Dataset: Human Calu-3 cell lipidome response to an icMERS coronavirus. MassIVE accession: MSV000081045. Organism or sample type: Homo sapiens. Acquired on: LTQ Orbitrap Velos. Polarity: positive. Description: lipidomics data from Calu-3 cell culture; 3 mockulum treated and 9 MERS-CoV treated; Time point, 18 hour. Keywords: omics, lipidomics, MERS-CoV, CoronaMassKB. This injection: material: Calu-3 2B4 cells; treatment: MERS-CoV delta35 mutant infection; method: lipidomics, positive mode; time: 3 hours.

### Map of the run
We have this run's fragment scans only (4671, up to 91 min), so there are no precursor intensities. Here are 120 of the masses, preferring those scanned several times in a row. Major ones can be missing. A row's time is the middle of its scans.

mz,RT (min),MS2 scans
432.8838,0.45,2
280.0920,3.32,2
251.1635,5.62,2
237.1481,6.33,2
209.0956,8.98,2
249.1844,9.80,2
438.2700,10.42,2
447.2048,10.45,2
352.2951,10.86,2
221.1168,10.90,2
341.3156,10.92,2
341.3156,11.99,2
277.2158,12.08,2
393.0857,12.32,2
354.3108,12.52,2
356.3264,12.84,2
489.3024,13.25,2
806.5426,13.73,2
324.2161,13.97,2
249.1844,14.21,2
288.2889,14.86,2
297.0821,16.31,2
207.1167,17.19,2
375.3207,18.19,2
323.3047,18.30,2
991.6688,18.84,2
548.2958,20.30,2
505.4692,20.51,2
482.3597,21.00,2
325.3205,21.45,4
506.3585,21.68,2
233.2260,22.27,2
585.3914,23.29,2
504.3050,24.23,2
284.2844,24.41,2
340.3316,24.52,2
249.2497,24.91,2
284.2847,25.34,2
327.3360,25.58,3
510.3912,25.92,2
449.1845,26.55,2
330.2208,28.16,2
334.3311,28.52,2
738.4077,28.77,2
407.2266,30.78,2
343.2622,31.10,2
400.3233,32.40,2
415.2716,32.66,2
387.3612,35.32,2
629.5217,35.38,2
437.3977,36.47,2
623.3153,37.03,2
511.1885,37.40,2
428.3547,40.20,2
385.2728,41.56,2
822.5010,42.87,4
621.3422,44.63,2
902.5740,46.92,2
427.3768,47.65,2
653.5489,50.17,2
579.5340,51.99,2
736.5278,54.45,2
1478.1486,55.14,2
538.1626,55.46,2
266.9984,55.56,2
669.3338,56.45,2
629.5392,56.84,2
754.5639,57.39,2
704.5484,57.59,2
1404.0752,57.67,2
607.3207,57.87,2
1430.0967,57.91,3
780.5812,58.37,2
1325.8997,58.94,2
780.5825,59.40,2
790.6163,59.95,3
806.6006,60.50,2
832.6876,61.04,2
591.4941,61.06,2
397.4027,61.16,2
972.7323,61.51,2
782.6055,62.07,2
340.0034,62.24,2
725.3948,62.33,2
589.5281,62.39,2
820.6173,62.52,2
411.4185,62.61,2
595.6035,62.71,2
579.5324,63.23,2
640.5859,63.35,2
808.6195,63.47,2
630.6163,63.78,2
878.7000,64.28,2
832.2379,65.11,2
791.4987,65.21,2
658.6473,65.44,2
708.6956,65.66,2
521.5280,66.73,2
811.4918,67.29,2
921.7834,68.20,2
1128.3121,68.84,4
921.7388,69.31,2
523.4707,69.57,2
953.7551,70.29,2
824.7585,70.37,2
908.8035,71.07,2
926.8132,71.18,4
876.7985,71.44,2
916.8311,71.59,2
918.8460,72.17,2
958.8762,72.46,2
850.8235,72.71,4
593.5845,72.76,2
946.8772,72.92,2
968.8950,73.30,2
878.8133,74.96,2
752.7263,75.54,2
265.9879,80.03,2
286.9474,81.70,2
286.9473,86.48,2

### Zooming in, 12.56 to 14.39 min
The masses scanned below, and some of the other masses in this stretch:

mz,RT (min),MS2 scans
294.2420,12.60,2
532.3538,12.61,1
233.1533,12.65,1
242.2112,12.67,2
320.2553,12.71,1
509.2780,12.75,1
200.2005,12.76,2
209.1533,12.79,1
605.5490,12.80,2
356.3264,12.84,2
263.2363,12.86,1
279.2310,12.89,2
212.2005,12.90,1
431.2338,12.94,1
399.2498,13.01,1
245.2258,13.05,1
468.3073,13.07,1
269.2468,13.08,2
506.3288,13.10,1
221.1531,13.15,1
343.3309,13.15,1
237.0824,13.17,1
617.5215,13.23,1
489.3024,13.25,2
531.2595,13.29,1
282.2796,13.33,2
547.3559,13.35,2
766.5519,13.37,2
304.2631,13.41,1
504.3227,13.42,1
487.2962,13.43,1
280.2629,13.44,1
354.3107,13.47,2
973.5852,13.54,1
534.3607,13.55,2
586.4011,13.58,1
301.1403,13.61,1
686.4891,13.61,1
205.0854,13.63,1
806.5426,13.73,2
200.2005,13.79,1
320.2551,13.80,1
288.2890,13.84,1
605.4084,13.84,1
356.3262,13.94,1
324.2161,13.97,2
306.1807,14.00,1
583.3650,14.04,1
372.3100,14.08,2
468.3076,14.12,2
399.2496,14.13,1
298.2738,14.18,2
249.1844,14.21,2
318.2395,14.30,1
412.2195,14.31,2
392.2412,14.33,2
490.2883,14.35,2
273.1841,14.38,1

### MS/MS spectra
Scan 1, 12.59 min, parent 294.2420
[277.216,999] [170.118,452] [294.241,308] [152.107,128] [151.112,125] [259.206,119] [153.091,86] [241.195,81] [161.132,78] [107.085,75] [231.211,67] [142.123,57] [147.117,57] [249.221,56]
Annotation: The ion is C18H32NO2+. Confidence 0.98. Class: Fatty Acyls.
Assigned peaks:
  m/z 294.241 precursor
  m/z 277.216 C18H29O2+ (NH3 lost)
  m/z 259.206 C18H27O+ (H2O + NH3 lost)
  m/z 249.221 C17H29O+ (CH3NO lost)
  m/z 241.195 C18H25+ (2 H2O + NH3 lost)
  m/z 231.211 C17H27+ (CH5NO2 lost)
  m/z 170.118 C9H16NO2+ (C9H16 lost)
  m/z 161.132 C12H17+ (C6H15NO2 lost)
  m/z 153.091 C9H13O2+ (C9H19N lost)
  m/z 152.107 C9H14NO+ (C9H18O lost)
  m/z 151.112 C10H15O+ (C8H17NO lost)
  m/z 147.117 C11H15+ (C7H17NO2 lost)
  m/z 142.123 C8H16NO+ (C10H16O lost)
  m/z 107.085 C8H11+ (C10H21NO2 lost)

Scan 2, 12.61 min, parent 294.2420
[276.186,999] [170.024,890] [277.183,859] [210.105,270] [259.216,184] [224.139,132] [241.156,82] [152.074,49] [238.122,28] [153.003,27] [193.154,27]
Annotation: The ion is C18H32NO2+. A better scan would help confirm this. Some main peaks are unassigned, so the spectrum may be mixed.

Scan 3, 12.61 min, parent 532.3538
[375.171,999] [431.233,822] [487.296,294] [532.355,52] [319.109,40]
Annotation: Neutral losses: C2H7N to 487.296. Formula candidates: C31H51NO4P+, score 0.41. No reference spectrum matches.

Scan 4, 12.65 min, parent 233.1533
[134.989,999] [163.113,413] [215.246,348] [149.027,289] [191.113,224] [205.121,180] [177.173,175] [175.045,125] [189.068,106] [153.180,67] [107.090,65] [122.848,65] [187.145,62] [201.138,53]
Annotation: The ion is C15H21O2+. A better scan would help confirm this. Some main peaks are unassigned, so the spectrum may be mixed.

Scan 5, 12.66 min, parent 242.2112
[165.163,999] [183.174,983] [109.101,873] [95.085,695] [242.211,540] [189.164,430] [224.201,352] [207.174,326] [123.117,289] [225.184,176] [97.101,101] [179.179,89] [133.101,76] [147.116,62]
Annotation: Likely formula C14H27NO2 ([M+H]+, ion C14H28NO2+). Confidence 0.81.
Assigned peaks:
  m/z 242.211 precursor
  m/z 225.184 C14H25O2+ (NH3 lost)
  m/z 224.201 C14H26NO+ (H2O lost)
  m/z 207.174 C14H23O+ (H2O + NH3 lost)
  m/z 189.164 C14H21+ (2 H2O + NH3 lost)
  m/z 183.174 C12H23O+ (C2H5NO lost)
  m/z 179.179 C13H23+ (CH5NO2 lost)
  m/z 165.163 C12H21+ (C2H7NO2 lost)
  m/z 147.116 C11H15+
  m/z 133.101 C10H13+
  m/z 123.117 C9H15+ (C5H13NO2 lost)
  m/z 109.101 C8H13+ (C6H15NO2 lost)
  m/z 97.101 C7H13+ (C7H15NO2 lost)
  m/z 95.085 C7H11+ (C7H17NO2 lost)

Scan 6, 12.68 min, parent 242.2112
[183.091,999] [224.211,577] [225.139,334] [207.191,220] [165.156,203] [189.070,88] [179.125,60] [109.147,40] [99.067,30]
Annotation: Tentative composition C14H28NO2+. Some main peaks are unassigned, so the spectrum may be mixed.

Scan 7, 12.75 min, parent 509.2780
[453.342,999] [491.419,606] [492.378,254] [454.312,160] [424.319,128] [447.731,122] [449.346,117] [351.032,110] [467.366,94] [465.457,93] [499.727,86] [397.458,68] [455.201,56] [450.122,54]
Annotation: The ion is C29H43NaO4P+. Another ion of the same compound would help confirm this. Some main peaks are unassigned, so the spectrum may be mixed.

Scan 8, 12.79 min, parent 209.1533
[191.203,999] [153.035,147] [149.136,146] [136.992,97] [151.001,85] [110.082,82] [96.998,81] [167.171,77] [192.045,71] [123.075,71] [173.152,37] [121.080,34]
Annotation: The ion is C13H21O2+. A better scan would help confirm this. Some main peaks are unassigned, so the spectrum may be mixed.

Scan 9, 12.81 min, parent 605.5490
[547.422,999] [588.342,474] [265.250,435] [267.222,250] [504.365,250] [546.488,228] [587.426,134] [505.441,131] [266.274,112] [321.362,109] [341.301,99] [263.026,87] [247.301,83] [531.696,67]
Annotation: Tentative composition C39H73O4+. Some main peaks are unassigned, so the spectrum may be mixed.

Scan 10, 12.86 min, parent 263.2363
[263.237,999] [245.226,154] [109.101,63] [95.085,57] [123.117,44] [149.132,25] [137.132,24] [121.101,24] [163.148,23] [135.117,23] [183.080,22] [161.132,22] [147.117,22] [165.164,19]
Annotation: Probably FA 18:2, C18H32O2, as [M+H-H2O]+. Confidence 0.71.
Assigned peaks:
  m/z 263.237 precursor
  m/z 245.226 C18H29+ (H2O lost)
  m/z 165.164 C12H21+ (C6H10O lost)
  m/z 163.148 C12H19+ (C6H12O lost)
  m/z 161.132 C12H17+ (C6H14O lost)
  m/z 149.132 C11H17+ (C7H14O lost)
  m/z 147.117 C11H15+ (C7H16O lost)
  m/z 137.132 C10H17+ (C8H14O lost)
  m/z 135.117 C10H15+ (C8H16O lost)
  m/z 123.117 C9H15+ (C9H16O lost)
  m/z 121.101 C9H13+ (C9H18O lost)
  m/z 109.101 C8H13+ (C10H18O lost)
  m/z 95.085 C7H11+ (C11H20O lost)

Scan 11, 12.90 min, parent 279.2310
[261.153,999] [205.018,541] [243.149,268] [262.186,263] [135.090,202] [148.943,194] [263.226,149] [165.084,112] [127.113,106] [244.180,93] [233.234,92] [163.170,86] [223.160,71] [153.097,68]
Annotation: The ion is C18H31O2+. A better scan would help confirm this. Some main peaks are unassigned, so the spectrum may be mixed.

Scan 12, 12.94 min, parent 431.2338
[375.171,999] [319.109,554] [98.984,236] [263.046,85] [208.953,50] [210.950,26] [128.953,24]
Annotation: Neutral losses: C4H8 to 375.171. Formula candidates: C25H36O4P+, score 0.41. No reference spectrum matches.

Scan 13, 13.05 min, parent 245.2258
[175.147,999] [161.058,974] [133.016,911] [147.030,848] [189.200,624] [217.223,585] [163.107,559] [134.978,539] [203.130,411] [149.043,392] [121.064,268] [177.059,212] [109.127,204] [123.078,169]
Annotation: The ion is C18H29+. A better scan would help confirm this. Some main peaks are unassigned, so the spectrum may be mixed.

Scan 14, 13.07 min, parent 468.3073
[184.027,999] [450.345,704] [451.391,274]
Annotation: Tentative composition C22H47NO7P+. A better scan would help confirm this.

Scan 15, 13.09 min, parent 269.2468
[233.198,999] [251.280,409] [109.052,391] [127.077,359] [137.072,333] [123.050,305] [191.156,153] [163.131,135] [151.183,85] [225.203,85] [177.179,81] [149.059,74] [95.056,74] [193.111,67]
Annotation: The ion is C17H33O2+. A better scan would help confirm this. Some main peaks are unassigned, so the spectrum may be mixed.

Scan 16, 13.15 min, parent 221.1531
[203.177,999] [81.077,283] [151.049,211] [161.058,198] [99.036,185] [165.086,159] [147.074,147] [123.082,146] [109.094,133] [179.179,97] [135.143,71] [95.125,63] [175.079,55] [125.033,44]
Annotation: The ion is C14H21O2+. A better scan would help confirm this. Some main peaks are unassigned, so the spectrum may be mixed.

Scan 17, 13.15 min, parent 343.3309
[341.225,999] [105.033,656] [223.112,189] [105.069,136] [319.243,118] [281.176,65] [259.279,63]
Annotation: Tentative composition C20H43N2O2+. A better scan would help confirm this.

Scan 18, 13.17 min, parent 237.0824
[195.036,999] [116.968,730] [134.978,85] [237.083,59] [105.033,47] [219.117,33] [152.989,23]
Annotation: Likely inorganic or metal-containing ion. Confidence 0.93.

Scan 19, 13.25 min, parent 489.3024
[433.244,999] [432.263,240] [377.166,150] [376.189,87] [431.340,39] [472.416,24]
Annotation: Tentative composition C29H44O4P+. What was isolated is the M+2 isotope of that ion.

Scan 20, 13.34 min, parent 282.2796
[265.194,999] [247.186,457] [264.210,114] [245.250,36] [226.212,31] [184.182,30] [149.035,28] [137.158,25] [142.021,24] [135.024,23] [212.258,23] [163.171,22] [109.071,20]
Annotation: Tentative composition C18H36NO+. A better scan would help confirm this. Some main peaks are unassigned, so the spectrum may be mixed.

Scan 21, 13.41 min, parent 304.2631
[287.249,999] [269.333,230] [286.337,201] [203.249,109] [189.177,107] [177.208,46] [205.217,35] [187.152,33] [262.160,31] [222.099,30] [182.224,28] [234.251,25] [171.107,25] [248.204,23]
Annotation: The ion is C20H34NO+. A better scan would help confirm this. Some main peaks are unassigned, so the spectrum may be mixed.

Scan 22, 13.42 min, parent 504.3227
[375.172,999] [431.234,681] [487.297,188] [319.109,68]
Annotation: Tentative composition C29H47NO4P+. Confidence 0.59.
Chance of each structure for C29H43O4P [M+NH4]+:
  47% CC(C)(C)c1cc2c(c(C(C)(C)C)c1)OP(=O)(O)Oc1c(cc(C(C)(C)C)cc1C(C)(C)C)C2
  53% something else
Assigned peaks:
  m/z 487.297 C29H44O4P+ (NH3 lost)
  m/z 431.234 C25H36O4P+ (C4H11N lost)
  m/z 375.172 C21H28O4P+ (C8H19N lost)
  m/z 319.109 C17H20O4P+ (C12H27N lost)

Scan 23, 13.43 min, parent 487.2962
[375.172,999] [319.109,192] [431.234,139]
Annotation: Tentatively CC(C)(C)c1cc2c(c(C(C)(C)C)c1)OP(=O)(O)Oc1c(cc(C(C)(C)C)cc1C(C)(C)C)C2 (C29H43O4P, [M+H]+). Confidence 0.54.
Chance of each structure for C29H43O4P [M+H]+:
  54% CC(C)(C)c1cc2c(c(C(C)(C)C)c1)OP(=O)(O)Oc1c(cc(C(C)(C)C)cc1C(C)(C)C)C2
  4% CC(C)(C)c1ccc2c(C(C)(C)C)c1Cc1c(C(C)(C)C)ccc(c1C(C)(C)C)OP(=O)(O)O2
  4% COP1(=O)Oc2c(cc(C(C)(C)C)cc2C(C)(C)C)-c2cc(C(C)(C)C)cc(C(C)(C)C)c2O1
  4% CC(C)(C)c1cc2c(c(C(C)(C)C)c1)Cc1c(cc(C(C)(C)C)cc1C(C)(C)C)OP(=O)(O)O2
  34% something else
Assigned peaks:
  m/z 431.234 C25H36O4P+ (C4H8 lost)
  m/z 375.172 C21H28O4P+ (C8H16 lost)
  m/z 319.109 C17H20O4P+ (C12H24 lost)

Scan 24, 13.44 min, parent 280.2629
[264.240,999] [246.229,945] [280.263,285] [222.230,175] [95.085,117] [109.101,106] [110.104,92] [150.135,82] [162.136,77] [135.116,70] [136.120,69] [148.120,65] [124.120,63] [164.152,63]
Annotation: The ion is C18H34NO+. A better scan would help confirm this. Some main peaks are unassigned, so the spectrum may be mixed.

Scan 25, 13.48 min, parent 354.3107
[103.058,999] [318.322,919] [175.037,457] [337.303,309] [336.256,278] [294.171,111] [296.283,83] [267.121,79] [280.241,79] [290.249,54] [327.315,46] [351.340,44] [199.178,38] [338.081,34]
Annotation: Likely siloxane background ion. A better scan would help confirm this. Confidence 0.93.

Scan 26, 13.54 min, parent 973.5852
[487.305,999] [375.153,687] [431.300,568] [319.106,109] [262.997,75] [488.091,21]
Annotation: Tentative composition C58H87O8P2+. A better scan would help confirm this.

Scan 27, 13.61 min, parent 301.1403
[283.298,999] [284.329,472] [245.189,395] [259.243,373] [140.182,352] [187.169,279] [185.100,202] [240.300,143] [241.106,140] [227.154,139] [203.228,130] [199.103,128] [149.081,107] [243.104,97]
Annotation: The ion is C16H22NaO4+. A better scan would help confirm this. Some main peaks are unassigned, so the spectrum may be mixed.

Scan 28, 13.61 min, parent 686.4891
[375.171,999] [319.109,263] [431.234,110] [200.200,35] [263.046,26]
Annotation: Formula candidates: C41H69NO5P+, score 0.37. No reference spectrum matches.

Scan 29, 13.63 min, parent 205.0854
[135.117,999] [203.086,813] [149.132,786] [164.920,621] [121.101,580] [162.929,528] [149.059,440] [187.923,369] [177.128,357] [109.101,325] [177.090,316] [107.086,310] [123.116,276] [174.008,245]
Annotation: The ion is C12H13O3+. A better scan would help confirm this.

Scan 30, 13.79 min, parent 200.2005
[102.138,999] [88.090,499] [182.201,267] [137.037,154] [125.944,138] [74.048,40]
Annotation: The ion is C12H26NO+. Some main peaks are unassigned, so the spectrum may be mixed.

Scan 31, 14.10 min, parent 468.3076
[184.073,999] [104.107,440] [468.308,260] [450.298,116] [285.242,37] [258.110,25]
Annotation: Fragments are those of a lysophosphatidylcholine. Mass fits LPC 14:0, C22H46NO7P, as [M+H]+.
Assigned peaks:
  m/z 468.308 precursor
  m/z 450.298 C22H45NO6P+ (H2O lost)
  m/z 184.073 C5H15NO4P+
  m/z 104.107 C5H14NO+

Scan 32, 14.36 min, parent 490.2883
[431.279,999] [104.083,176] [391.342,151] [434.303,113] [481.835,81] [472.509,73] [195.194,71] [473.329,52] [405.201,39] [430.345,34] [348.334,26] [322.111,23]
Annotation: [M+Na]+ of LPC 14:0, C22H46NO7P. A better scan would help confirm this. Confidence 0.92.

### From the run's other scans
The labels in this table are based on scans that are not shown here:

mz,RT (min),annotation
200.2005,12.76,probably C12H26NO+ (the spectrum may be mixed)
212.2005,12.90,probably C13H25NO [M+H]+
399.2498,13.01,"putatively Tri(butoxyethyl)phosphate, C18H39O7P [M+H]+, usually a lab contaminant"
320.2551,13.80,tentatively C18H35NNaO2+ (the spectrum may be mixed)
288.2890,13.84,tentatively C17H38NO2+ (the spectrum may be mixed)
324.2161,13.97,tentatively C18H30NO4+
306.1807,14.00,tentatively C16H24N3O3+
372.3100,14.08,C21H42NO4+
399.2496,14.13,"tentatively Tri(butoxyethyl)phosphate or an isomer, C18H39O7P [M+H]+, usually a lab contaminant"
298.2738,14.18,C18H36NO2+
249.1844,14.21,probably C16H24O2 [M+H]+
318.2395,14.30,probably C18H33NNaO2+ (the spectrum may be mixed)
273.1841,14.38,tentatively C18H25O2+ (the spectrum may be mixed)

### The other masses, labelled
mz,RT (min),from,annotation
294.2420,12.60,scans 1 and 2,C18H32NO2+
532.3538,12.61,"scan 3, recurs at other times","no label (perhaps background, or a peak's tail)"
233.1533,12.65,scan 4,probably C15H21O2+ (the spectrum may be mixed)
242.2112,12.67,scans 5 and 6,probably C14H27NO2 [M+H]+
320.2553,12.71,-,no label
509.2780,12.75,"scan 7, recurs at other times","probably C29H43NaO4P+ (the spectrum may be mixed) (perhaps background, or a peak's tail)"
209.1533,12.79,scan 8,probably C13H21O2+ (the spectrum may be mixed)
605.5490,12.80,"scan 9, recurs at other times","tentatively C39H73O4+ (the spectrum may be mixed) (perhaps background, or a peak's tail)"
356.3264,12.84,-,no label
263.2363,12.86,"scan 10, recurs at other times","likely FA 18:2, C18H32O2 [M+H-H2O]+ (perhaps background, or a peak's tail)"
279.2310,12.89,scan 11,probably C18H31O2+ (the spectrum may be mixed)
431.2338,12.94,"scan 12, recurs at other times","no label (perhaps background, or a peak's tail)"
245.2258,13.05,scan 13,probably C18H29+ (the spectrum may be mixed)
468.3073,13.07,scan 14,tentatively C22H47NO7P+
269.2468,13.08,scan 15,probably C17H33O2+ (the spectrum may be mixed)
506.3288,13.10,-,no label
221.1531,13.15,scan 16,probably C14H21O2+ (the spectrum may be mixed)
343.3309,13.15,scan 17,tentatively C20H43N2O2+
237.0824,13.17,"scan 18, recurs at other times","probably an inorganic or metal-containing ion (perhaps background, or a peak's tail)"
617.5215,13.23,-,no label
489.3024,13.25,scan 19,perhaps an isotope peak of C29H44O4P+
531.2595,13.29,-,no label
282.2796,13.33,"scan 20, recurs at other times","tentatively C18H36NO+ (the spectrum may be mixed) (perhaps background, or a peak's tail)"
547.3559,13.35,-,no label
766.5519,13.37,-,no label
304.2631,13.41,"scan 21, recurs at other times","probably C20H34NO+ (the spectrum may be mixed) (perhaps background, or a peak's tail)"
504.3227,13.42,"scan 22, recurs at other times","tentatively C29H47NO4P+ (perhaps background, or a peak's tail)"
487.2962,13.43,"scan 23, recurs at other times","tentatively CC(C)(C)c1cc2c(c(C(C)(C)C)c1)OP(=O)(O)Oc1c(cc(C(C)(C)C)cc1C(C)(C)C)C2, C29H43O4P [M+H]+, usually a lab contaminant (perhaps background, or a peak's tail)"
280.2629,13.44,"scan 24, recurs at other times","probably C18H34NO+ (the spectrum may be mixed) (perhaps background, or a peak's tail)"
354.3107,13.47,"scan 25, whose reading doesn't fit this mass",no label
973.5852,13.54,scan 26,tentatively C58H87O8P2+
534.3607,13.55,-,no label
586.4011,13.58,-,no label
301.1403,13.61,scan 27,probably C16H22NaO4+ (the spectrum may be mixed)
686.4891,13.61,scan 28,no label
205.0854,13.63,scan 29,probably C12H13O3+
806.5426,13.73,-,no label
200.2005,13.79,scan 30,probably C12H26NO+ (the spectrum may be mixed)
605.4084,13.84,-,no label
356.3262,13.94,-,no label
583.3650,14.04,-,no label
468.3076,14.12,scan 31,"LPC 14:0, C22H46NO7P [M+H]+"
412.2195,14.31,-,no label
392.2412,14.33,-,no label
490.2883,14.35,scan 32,"likely LPC 14:0, C22H46NO7P [M+Na]+"